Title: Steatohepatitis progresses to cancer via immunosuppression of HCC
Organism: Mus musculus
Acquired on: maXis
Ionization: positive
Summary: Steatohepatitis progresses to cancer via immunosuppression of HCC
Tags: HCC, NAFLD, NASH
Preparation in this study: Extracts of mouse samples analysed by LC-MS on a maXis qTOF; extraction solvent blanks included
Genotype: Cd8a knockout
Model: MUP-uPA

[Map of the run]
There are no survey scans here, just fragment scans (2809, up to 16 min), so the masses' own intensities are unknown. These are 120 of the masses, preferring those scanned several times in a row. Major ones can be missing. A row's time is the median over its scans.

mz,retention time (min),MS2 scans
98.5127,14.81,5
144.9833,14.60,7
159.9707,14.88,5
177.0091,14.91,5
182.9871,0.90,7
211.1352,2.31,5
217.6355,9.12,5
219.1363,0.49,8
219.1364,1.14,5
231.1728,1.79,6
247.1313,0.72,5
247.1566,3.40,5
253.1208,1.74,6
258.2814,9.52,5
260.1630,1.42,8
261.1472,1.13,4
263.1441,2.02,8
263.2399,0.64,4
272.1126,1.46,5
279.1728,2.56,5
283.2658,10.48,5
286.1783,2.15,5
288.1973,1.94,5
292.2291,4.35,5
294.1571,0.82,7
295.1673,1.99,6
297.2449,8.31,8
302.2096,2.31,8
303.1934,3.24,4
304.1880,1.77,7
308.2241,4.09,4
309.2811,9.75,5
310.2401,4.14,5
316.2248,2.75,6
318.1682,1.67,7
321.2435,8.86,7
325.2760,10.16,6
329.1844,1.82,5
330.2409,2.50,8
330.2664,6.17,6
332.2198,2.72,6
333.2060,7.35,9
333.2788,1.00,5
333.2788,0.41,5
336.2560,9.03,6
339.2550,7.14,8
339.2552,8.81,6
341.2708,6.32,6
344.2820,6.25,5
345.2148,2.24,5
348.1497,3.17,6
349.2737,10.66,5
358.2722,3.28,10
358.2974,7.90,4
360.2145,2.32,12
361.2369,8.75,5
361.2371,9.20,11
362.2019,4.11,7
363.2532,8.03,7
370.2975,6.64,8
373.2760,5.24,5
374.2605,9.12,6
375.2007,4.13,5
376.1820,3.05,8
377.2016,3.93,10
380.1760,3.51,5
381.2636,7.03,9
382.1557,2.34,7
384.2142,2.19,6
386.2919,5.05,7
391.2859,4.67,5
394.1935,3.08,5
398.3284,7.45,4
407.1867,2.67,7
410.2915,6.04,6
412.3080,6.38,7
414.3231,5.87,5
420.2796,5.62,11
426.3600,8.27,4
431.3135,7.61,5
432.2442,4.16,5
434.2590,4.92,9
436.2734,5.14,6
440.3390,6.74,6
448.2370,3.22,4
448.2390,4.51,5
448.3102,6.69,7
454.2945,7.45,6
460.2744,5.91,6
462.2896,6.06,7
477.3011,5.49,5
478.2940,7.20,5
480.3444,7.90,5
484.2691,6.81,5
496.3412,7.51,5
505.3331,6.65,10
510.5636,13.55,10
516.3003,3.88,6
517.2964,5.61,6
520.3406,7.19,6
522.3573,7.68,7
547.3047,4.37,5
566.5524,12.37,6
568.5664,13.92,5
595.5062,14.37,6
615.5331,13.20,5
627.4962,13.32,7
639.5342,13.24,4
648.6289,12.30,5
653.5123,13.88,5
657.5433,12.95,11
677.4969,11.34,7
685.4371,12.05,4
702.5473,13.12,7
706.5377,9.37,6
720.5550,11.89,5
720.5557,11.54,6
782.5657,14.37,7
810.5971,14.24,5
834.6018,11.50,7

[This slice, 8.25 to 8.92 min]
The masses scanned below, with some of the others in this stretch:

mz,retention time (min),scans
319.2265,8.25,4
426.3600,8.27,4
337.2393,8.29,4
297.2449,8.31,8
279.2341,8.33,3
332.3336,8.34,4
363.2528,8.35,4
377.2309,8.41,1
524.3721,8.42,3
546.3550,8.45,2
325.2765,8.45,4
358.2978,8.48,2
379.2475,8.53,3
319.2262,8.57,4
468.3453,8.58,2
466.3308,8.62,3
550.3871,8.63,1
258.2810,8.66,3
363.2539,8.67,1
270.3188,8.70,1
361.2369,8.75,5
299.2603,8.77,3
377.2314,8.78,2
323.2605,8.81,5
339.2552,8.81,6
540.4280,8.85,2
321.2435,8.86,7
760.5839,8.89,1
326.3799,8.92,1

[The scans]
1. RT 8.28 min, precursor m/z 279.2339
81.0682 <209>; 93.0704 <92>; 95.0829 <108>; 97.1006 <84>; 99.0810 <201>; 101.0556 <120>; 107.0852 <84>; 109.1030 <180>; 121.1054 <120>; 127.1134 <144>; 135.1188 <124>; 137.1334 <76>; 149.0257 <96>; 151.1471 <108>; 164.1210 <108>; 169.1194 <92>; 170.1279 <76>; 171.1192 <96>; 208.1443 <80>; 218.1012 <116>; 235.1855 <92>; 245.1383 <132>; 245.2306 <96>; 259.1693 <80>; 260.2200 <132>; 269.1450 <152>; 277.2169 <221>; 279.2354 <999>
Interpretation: Composition C18H31O2+; not identified further. This scan alone may not settle the call.

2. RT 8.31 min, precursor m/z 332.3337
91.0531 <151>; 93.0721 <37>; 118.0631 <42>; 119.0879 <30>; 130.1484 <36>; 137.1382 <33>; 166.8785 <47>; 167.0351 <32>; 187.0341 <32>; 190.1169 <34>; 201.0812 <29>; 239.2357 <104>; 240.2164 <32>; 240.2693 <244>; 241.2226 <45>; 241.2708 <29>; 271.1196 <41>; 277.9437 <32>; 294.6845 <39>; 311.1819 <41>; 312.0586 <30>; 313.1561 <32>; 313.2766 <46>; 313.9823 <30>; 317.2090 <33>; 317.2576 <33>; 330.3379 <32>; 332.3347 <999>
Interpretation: [M]+ of C23H42N; a weak lead is Benzyl-dimethyl-tetradecylammonium, CCCCCCCCCCCCCC[N+](C)(C)Cc1ccccc1 or something close to it.

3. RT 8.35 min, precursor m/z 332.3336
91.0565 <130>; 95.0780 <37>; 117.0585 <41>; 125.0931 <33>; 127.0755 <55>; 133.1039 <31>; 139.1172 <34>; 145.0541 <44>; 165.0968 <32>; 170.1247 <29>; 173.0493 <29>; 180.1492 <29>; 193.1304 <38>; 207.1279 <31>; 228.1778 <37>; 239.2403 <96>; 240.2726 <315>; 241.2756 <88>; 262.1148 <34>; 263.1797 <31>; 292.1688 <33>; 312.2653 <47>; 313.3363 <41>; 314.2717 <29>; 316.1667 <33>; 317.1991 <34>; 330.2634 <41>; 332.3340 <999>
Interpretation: [M]+ of C23H42N; a weak lead is Benzyl-dimethyl-tetradecylammonium, CCCCCCCCCCCCCC[N+](C)(C)Cc1ccccc1 or something close to it.

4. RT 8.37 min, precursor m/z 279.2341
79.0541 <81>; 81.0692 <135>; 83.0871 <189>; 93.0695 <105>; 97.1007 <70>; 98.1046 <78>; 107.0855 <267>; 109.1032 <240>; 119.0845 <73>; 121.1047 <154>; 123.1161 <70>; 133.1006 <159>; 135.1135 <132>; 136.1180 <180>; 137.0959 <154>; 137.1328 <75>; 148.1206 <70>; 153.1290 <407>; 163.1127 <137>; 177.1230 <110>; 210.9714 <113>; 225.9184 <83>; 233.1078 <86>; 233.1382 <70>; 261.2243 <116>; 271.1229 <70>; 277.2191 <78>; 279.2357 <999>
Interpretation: Tentative composition C18H31O2+. Estimated probability 0.86.
Peaks: 279.2357 C18H31O2+ precursor; 261.2243 C18H29O+ loss of H2O; 163.1127 C11H15O+; 153.1290 C10H17O+; 137.1328 C10H17+; 137.0959 C9H13O+; 133.1006 C10H13+; 123.1161 C9H15+; 119.0845 C9H11+; 109.1032 C8H13+; 107.0855 C8H11+; 97.1007 C7H13+; 93.0695 C7H9+; 83.0871 C6H11+; 81.0692 C6H9+; 79.0541 C6H7+

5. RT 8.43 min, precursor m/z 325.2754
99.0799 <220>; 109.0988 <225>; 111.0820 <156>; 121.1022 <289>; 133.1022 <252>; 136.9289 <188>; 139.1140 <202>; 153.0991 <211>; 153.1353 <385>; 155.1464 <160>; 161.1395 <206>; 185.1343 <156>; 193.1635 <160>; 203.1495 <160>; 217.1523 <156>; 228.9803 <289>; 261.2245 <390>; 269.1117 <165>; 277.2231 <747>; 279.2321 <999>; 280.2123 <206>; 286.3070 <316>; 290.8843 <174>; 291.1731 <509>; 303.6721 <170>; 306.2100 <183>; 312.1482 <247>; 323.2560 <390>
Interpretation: Tentative composition C20H37O3+. This scan alone may not settle the call. Much of the strong signal is not assigned to this ion.

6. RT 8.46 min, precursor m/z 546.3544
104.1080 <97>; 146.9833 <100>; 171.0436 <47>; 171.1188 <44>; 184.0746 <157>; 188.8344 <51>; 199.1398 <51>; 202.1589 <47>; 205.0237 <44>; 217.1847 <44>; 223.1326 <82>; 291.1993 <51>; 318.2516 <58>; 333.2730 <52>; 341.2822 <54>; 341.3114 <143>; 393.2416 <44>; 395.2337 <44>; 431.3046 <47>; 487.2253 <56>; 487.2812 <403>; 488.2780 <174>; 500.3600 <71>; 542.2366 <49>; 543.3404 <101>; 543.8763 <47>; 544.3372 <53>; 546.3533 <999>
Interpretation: A weak lead: LPC 18:0, C26H54NO7P, [M+Na]+. Estimated probability 0.56.
Peaks: 546.3533 C26H54NNaO7P+ precursor; 488.2780 C22H44NNaO7P+ loss of C4H10; 487.2812 C23H45NaO7P+ loss of C3H9N; 291.1993 C18H27O3+; 171.1188 C13H15+; 104.1080 C5H14NO+

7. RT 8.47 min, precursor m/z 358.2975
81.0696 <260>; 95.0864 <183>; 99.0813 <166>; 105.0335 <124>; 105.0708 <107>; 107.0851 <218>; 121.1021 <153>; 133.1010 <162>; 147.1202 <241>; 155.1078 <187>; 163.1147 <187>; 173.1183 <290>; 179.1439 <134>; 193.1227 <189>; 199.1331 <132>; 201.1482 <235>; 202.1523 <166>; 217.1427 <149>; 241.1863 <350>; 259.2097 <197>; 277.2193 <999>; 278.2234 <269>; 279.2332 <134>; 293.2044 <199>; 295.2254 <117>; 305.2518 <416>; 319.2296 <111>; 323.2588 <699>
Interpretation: Ion C20H40NO4+, likely [M+NH4]+ of C20H36O4; structure open. This scan alone may not settle the call. Estimated probability 0.79.
Peaks: 323.2588 C20H35O3+ loss of H2O + NH3; 305.2518 C20H33O2+ loss of 2 H2O + NH3; 295.2254 C18H31O3+; 279.2332 C18H31O2+; 277.2193 C18H29O2+; 259.2097 C18H27O+; 217.1427 C11H21O4+; 201.1482 C11H21O3+; 199.1331 C11H19O3+; 193.1227 C12H17O2+; 179.1439 C12H19O+; 173.1183 C9H17O3+; 163.1147 C11H15O+; 155.1078 C9H15O2+; 133.1010 C10H13+; 121.1021 C9H13+; 107.0851 C8H11+; 105.0708 C8H9+; 105.0335 C7H5O+; 99.0813 C6H11O+; 95.0864 C7H11+; 81.0696 C6H9+

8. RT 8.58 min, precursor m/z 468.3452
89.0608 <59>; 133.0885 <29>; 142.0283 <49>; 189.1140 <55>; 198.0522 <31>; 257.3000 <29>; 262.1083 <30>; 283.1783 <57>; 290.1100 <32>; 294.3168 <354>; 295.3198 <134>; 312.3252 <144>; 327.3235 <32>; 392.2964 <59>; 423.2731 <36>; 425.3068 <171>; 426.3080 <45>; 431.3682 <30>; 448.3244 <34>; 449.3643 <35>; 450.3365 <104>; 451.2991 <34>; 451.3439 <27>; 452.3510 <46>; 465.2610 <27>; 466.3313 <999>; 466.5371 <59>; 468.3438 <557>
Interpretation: Composition C23H51NO6P+; not identified further.

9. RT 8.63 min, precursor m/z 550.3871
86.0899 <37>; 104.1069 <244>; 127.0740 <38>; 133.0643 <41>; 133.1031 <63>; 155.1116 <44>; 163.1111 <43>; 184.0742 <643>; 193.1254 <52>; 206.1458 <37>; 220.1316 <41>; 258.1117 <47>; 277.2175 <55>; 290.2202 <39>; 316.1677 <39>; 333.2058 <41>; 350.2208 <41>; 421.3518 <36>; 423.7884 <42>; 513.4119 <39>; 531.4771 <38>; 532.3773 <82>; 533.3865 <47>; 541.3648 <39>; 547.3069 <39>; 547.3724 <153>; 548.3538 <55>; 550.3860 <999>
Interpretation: Likely the lipid LPC 20:1 (C28H56NO7P, [M+H]+). Estimated probability 0.75.
Peaks: 550.3860 C28H57NO7P+ precursor; 532.3773 C28H55NO6P+ loss of H2O; 277.2175 C18H29O2+; 193.1254 C12H17O2+; 184.0742 C5H15NO4P+; 163.1111 C11H15O+; 133.1031 C10H13+; 133.0643 C9H9O+; 104.1069 C5H14NO+

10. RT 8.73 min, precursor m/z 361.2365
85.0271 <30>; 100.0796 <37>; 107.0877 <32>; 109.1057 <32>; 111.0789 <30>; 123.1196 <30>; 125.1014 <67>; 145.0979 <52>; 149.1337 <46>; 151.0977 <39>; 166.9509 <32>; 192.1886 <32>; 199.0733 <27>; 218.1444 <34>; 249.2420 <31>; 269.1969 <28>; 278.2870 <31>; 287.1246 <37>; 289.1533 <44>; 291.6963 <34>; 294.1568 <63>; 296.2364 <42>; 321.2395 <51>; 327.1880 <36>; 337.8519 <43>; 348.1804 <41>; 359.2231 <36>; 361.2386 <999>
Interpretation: Tentative composition C20H34NaO4+. This scan alone may not settle the call.

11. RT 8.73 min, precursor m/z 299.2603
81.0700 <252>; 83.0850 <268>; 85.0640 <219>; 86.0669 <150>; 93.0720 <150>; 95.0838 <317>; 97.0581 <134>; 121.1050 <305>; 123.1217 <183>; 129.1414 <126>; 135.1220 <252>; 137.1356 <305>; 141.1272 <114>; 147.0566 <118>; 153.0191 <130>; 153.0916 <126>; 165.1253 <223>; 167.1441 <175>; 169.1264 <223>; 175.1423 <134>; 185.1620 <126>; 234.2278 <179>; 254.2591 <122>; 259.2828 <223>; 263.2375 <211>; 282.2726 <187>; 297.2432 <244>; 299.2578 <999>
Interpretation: Composition C18H35O3+; not identified further. This scan alone may not settle the call. Much of the strong signal is not assigned to this ion.

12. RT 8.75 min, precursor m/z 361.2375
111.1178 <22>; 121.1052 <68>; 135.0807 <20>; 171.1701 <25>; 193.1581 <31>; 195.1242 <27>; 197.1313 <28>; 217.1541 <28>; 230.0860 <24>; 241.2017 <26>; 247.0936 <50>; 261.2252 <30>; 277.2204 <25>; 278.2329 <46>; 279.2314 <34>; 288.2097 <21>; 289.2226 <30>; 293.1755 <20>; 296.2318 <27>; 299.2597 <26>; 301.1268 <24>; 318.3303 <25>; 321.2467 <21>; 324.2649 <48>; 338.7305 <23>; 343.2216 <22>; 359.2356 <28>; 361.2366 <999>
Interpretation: Tentative composition C20H34NaO4+. This scan alone may not settle the call.

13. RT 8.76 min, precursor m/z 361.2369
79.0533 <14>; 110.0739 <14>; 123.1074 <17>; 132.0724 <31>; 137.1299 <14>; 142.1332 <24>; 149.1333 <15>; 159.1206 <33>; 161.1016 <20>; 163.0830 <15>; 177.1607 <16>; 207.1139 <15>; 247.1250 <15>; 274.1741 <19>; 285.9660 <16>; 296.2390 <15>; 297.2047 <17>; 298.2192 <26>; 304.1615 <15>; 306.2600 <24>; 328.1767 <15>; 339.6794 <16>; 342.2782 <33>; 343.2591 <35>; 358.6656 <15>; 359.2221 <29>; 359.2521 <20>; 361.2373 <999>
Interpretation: Tentative composition C20H34NaO4+. This scan alone may not settle the call.

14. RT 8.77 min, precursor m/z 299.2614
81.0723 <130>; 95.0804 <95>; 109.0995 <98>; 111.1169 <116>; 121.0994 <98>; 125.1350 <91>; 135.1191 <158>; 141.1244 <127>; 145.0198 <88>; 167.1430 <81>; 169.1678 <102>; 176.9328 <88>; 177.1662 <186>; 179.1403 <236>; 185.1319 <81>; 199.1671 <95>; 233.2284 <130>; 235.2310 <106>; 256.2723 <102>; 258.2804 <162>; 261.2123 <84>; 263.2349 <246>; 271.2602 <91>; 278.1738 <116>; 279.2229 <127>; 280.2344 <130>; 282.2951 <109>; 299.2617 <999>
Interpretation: Tentative composition C18H35O3+. This scan alone may not settle the call.

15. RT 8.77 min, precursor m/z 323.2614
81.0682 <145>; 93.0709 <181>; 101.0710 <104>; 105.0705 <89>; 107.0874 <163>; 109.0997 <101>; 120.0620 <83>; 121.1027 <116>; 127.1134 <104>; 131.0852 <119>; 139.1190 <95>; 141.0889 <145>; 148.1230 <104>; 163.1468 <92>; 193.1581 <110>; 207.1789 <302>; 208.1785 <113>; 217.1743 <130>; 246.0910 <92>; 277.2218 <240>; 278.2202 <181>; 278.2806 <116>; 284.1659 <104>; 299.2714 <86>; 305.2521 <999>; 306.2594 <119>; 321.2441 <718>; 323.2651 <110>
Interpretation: Tentative composition C20H35O3+. This scan alone may not settle the call.

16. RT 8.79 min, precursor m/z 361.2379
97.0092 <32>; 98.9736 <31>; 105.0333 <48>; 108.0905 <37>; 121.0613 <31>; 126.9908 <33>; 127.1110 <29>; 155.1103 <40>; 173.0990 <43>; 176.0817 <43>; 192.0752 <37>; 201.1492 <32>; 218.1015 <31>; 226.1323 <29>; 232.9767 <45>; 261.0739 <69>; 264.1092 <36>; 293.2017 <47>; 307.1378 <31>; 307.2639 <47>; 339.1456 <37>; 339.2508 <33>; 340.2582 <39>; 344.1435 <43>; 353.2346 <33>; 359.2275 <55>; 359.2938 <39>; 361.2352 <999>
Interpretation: Tentative composition C20H34NaO4+. This scan alone may not settle the call.

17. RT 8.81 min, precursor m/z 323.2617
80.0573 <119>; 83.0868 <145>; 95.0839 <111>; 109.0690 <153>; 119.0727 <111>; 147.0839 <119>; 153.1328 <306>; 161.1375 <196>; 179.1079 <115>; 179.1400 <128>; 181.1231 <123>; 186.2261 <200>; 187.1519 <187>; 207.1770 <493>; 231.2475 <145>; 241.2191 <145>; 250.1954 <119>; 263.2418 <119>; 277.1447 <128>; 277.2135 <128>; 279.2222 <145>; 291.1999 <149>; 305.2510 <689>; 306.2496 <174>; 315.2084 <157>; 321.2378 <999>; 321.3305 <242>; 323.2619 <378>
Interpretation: Tentative composition C20H35O3+. This scan alone may not settle the call. Much of the strong signal is not assigned to this ion.

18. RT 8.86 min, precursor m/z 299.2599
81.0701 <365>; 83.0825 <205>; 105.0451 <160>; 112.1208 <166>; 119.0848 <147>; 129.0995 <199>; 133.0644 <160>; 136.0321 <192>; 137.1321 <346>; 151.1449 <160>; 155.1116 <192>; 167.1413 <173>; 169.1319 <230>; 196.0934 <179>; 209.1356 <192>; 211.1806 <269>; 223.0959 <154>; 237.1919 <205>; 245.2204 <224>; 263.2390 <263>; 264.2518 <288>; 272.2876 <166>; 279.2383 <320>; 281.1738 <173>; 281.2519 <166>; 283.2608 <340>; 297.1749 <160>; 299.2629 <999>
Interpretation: Tentative composition C18H35O3+. Much of the strong signal is not assigned to this ion.

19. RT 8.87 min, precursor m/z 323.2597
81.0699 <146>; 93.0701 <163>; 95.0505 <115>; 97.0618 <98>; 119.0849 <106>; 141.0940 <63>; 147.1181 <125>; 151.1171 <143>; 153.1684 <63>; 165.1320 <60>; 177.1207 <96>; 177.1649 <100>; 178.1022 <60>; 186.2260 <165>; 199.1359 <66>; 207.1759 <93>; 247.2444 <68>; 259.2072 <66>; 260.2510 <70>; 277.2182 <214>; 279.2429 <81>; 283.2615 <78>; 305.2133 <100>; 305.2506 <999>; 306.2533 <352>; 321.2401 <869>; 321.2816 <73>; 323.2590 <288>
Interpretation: Tentative composition C20H35O3+. Estimated probability 0.61.
Peaks: 323.2590 C20H35O3+ precursor; 305.2506 C20H33O2+ loss of H2O; 277.2182 C18H29O2+ loss of C2H6O; 259.2072 C18H27O+; 247.2444 C18H31+ loss of C2H4O3; 207.1759 C14H23O+; 199.1359 C11H19O3+; 177.1649 C13H21+; 147.1181 C11H15+; 119.0849 C9H11+; 95.0505 C6H7O+; 93.0701 C7H9+; 81.0699 C6H9+

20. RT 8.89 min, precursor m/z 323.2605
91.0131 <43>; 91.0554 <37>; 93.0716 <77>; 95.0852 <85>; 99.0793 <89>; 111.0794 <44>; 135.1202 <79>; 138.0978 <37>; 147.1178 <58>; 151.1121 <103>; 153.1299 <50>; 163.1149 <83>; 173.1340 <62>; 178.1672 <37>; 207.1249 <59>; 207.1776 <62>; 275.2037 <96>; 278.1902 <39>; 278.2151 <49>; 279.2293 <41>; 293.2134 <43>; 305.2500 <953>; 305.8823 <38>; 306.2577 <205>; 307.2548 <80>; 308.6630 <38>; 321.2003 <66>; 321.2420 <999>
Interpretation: Ion C20H35O3+, likely [M+H]+ of C20H34O3; structure open. Estimated probability 0.70.
Peaks: 305.2500 C20H33O2+ loss of H2O; 293.2134 C18H29O3+ loss of C2H6; 275.2037 C18H27O2+; 207.1776 C14H23O+; 173.1340 C13H17+; 153.1299 C10H17O+; 151.1121 C10H15O+; 147.1178 C11H15+; 111.0794 C7H11O+; 99.0793 C6H11O+; 95.0852 C7H11+; 93.0716 C7H9+

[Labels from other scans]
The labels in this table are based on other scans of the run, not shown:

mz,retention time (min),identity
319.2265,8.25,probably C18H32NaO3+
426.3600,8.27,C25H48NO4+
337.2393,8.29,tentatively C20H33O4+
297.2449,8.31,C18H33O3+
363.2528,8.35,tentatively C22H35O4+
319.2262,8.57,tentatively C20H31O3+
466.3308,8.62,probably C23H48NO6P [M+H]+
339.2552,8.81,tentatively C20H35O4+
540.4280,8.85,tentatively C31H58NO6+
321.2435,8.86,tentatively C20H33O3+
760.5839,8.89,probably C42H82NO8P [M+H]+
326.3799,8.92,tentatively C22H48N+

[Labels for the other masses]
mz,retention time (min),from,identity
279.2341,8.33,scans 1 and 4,probably C18H31O2+
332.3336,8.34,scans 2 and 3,"tentatively Benzyl-dimethyl-tetradecylammonium or an isomer, C23H42N [M]+, usually a lab contaminant"
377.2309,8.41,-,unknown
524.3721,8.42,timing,probably [M+H]+ of the molecule that gives 546.3550 (tentatively LPC 18:0)
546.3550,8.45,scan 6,"tentatively LPC 18:0, C26H54NO7P [M+Na]+"
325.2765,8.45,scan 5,tentatively C20H37O3+ (the spectrum may be mixed)
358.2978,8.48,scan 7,probably C20H36O4 [M+NH4]+
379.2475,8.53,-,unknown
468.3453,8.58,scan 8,probably C23H51NO6P+
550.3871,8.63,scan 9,"likely LPC 20:1, C28H56NO7P [M+H]+"
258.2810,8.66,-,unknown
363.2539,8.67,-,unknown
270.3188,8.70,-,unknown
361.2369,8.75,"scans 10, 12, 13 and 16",tentatively C20H34NaO4+
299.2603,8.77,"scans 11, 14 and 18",probably C18H35O3+ (the spectrum may be mixed)
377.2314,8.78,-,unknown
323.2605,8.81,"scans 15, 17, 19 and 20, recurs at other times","probably C20H34O3 [M+H]+ (perhaps background, or a peak's tail)"

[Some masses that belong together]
- At 8.45 min, 2 masses probably come from one molecule, tentatively LPC 18:0 (C26H54NO7P): 546.3550 [M+Na]+ and 524.3721 [M+H]+.